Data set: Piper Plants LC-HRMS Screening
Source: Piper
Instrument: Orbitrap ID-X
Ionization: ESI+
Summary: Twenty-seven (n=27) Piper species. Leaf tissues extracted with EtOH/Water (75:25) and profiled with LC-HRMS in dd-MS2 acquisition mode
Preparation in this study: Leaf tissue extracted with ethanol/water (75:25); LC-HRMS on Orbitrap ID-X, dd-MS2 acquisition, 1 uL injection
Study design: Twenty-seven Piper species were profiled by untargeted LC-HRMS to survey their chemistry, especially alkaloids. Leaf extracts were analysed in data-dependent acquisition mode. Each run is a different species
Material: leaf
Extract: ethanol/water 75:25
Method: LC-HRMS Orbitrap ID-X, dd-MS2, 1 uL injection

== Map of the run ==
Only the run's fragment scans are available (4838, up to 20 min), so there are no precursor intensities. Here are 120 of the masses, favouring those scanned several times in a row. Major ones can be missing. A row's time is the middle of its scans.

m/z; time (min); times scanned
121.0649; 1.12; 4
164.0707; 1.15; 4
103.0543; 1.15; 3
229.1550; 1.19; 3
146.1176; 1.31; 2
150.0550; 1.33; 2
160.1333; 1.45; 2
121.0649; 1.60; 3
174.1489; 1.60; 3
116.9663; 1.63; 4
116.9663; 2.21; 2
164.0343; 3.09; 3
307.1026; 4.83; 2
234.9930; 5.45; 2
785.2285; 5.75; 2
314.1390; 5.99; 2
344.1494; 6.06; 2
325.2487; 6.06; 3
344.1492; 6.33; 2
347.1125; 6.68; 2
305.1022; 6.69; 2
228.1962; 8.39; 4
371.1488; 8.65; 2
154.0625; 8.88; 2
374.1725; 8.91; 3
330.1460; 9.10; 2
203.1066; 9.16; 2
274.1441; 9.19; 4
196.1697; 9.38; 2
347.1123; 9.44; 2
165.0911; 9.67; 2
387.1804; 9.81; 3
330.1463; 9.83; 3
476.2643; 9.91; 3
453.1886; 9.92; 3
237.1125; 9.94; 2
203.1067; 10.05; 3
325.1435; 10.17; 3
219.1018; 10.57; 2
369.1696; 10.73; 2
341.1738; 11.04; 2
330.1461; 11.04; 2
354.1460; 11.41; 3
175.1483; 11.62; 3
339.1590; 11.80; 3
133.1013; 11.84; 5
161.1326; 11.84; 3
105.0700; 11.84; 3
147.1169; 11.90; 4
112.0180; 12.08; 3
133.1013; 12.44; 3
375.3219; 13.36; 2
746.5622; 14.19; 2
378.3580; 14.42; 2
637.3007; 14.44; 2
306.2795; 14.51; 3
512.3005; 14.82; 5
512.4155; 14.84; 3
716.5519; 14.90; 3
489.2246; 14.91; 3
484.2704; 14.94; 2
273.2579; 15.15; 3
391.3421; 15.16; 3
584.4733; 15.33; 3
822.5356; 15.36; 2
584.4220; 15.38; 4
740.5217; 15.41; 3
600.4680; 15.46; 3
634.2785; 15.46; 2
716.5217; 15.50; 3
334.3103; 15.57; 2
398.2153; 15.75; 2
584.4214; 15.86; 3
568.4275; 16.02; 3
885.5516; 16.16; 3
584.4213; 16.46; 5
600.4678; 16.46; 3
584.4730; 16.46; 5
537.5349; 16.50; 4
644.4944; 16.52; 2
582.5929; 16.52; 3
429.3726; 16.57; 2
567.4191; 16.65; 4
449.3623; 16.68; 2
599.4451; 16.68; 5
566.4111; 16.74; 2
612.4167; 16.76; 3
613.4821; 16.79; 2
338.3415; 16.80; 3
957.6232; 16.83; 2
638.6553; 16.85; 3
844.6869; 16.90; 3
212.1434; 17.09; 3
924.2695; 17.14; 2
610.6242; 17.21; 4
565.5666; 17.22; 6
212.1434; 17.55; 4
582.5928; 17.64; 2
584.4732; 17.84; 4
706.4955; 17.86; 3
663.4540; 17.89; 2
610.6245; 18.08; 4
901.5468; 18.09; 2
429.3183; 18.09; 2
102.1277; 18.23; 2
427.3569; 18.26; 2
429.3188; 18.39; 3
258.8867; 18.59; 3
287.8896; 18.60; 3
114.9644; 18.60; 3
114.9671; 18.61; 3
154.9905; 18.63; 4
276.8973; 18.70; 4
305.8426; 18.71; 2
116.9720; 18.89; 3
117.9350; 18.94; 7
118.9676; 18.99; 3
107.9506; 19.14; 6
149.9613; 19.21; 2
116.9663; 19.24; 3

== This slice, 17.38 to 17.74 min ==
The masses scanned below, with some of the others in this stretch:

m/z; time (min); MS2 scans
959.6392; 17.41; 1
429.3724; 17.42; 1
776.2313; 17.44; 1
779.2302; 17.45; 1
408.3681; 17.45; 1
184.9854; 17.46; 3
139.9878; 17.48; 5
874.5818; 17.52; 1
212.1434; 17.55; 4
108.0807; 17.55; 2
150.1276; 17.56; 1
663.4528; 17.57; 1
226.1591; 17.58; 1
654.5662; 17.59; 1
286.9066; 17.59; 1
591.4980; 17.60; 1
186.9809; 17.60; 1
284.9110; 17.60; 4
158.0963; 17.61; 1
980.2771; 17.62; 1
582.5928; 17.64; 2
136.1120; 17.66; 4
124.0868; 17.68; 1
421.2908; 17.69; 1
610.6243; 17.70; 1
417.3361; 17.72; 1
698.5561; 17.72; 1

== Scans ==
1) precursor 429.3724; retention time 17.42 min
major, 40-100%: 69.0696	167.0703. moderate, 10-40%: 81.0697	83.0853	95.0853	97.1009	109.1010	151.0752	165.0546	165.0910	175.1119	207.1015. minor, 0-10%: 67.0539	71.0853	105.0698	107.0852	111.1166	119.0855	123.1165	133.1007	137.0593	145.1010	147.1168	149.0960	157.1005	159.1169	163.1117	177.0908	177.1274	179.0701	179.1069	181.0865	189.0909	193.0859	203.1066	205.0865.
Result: Ion formula C29H49O2+; adduct and structure open. A better scan would help confirm this. (p = 0.92).
Ranked candidates: Cc1c(C)c2c(c(C)c1O)C=CC(C)(CCCC(C)CCCC(C)CCCC(C)C)O2 as [M+H]+, p=0.10 | Tocopherylquinone, CC1=C(C)C(=O)C(CCC(C)(O)CCCC(C)CCCC(C)CCCC(C)C)=C(C)C1=O as [M+H-H2O]+, p=0.07 | Cc1c(C)c2c(c(C)c1O)CCC(C)(CCCC(C)CCCC(C)CCCC(C)(C)O)O2 as [M+H-H2O]+, p=0.03 | 13-hydroxy-alpha-tocopherol, Cc1c(C)c2c(c(C)c1O)CCC(C)(CCCC(C)CCCC(C)CCCC(C)CO)O2 as [M+H-H2O]+, p=0.03 | none of these, p=0.77

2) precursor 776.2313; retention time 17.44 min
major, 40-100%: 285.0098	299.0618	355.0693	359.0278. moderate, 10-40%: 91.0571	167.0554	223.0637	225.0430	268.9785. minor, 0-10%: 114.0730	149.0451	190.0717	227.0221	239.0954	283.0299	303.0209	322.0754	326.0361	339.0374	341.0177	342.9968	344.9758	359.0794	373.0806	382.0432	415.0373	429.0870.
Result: Likely siloxane background ion. (p = 0.95)

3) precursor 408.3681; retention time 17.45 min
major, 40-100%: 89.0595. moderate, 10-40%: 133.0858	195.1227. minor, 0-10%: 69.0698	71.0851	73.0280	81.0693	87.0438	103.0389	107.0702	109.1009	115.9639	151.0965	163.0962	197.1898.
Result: [M+NH4]+ of C22H46O5; a weak lead is 2-[2-[2-(2-tetradecoxyethoxy)ethoxy]ethoxy]ethanol, CCCCCCCCCCCCCCOCCOCCOCCOCCO or something close to it. (p = 0.64) Class: Organooxygen compounds.

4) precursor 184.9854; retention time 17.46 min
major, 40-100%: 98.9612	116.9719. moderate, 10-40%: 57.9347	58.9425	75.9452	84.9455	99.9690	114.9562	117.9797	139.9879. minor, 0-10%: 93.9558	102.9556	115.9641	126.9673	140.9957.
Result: Likely inorganic or metal-containing ion. (p = 0.80)

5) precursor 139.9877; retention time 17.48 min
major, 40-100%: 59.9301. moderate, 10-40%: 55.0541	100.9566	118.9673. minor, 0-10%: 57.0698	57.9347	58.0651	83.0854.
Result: Likely inorganic or metal-containing ion. A better scan would help confirm this. (p = 0.74)

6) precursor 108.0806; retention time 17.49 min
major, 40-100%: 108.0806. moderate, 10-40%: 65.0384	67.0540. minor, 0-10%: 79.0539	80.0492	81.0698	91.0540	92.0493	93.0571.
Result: Ion formula C7H10N+; adduct and structure open. (p = 1.00) Class: Pyridines and derivatives.

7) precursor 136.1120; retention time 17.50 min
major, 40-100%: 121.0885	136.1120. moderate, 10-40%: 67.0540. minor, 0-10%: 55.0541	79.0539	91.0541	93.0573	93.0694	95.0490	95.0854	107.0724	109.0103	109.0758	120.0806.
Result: Ion formula C9H14N+; adduct and structure open. (p = 1.00)

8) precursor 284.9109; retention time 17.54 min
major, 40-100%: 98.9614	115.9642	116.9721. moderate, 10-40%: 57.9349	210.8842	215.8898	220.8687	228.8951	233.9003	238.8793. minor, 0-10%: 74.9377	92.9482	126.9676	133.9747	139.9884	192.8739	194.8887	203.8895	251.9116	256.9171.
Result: Likely inorganic or metal-containing ion. (p = 0.80)

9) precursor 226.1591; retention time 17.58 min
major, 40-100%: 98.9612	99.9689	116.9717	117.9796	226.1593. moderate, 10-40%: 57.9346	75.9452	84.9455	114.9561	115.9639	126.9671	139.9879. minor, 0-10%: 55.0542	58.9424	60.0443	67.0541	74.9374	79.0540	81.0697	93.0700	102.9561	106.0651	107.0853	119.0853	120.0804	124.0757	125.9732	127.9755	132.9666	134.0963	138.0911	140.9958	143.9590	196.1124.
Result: Small ions: 81.0697 C6H9+, 79.0540 C6H7+, 55.0542 C4H7+.

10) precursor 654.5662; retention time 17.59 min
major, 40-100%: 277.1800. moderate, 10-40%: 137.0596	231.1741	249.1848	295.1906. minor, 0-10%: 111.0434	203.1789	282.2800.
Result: Small ions: 137.0596 C8H9O2+. Formula candidates: C39H76NO6+, score 0.86. The first would be C39H72O6 as [M+NH4]+.

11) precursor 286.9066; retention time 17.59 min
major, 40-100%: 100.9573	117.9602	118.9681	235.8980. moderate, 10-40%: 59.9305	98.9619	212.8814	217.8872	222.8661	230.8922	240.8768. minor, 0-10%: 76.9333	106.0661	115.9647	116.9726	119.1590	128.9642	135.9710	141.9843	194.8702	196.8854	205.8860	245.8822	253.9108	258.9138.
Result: Likely inorganic or metal-containing ion. (p = 0.80)

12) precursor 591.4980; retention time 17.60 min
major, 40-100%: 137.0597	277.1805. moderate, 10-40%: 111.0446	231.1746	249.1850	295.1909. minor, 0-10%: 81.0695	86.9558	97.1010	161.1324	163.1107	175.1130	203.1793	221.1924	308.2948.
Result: Small ions: 137.0597 C8H9O2+, 97.1010 C7H13+.

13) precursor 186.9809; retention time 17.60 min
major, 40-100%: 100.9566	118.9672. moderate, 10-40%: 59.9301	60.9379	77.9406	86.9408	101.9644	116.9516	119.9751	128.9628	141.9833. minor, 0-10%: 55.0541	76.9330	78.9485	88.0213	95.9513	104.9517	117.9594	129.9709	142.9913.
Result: Likely inorganic or metal-containing ion. (p = 0.80)

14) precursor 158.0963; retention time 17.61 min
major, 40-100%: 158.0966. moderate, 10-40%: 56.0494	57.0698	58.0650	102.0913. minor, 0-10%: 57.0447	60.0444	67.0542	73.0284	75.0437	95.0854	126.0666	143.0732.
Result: Tentative composition C11H12N+.

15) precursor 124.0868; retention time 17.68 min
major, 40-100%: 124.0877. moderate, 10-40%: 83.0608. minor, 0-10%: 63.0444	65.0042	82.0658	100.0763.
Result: Small ions: 83.0608 C4H7N2+.

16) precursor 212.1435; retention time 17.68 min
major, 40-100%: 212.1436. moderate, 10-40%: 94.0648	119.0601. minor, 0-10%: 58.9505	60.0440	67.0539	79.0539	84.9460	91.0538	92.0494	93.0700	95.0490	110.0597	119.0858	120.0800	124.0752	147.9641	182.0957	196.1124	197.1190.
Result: Tentative composition C15H18N+. (p = 0.70)

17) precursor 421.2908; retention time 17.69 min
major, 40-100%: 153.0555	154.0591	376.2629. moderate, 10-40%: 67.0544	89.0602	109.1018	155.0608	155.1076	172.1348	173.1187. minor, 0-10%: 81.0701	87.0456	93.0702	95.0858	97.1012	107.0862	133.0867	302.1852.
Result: Small ions: 95.0858 C7H11+, 93.0702 C7H9+, 89.0602 C4H9O2+, 81.0701 C6H9+, 67.0544 C5H7+.

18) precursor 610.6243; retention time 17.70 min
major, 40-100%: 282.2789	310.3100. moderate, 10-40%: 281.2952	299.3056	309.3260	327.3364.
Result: Formula candidates: C38H80N3O2+, score 0.86. The first would be C38H79N3O2 as [M+H]+.

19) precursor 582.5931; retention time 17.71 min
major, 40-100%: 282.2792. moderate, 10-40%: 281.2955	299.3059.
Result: Tentative composition C36H76N3O2+. (p = 0.51).
Ranked candidates for C36H72N2O2 [M+NH4]+: N-[2-(hexadecanoylamino)ethyl]octadecanamide, CCCCCCCCCCCCCCCCCC(=O)NCCNC(=O)CCCCCCCCCCCCCCC, p=0.43 | none of these, p=0.57

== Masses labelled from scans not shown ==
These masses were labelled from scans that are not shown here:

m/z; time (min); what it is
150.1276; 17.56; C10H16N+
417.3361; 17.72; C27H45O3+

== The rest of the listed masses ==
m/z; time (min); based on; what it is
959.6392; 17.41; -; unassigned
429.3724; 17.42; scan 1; probably C29H49O2+
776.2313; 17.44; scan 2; probably a siloxane background ion
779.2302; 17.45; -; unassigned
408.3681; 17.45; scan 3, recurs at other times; tentatively 2-[2-[2-(2-tetradecoxyethoxy)ethoxy]ethoxy]ethanol or an isomer, C22H46O5 [M+NH4]+, usually a lab contaminant (perhaps background, or a peak's tail)
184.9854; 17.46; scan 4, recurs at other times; probably an inorganic or metal-containing ion (perhaps background, or a peak's tail)
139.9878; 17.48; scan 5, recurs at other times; probably an inorganic or metal-containing ion (perhaps background, or a peak's tail)
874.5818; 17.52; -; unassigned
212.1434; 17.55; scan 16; tentatively C15H18N+
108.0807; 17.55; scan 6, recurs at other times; C7H10N+ (perhaps background, or a peak's tail)
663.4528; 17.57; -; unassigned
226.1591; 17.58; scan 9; unassigned
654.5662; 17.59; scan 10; unassigned
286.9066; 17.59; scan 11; probably an inorganic or metal-containing ion
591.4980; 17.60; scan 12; unassigned
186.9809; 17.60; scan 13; probably an inorganic or metal-containing ion
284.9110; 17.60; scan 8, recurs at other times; probably an inorganic or metal-containing ion (perhaps background, or a peak's tail)
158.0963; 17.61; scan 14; tentatively C11H12N+
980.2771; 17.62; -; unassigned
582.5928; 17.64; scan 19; tentatively C36H76N3O2+
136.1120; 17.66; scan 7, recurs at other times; C9H14N+ (perhaps background, or a peak's tail)
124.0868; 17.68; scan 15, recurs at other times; unassigned (perhaps background, or a peak's tail)
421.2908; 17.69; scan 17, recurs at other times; unassigned (perhaps background, or a peak's tail)
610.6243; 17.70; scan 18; unassigned
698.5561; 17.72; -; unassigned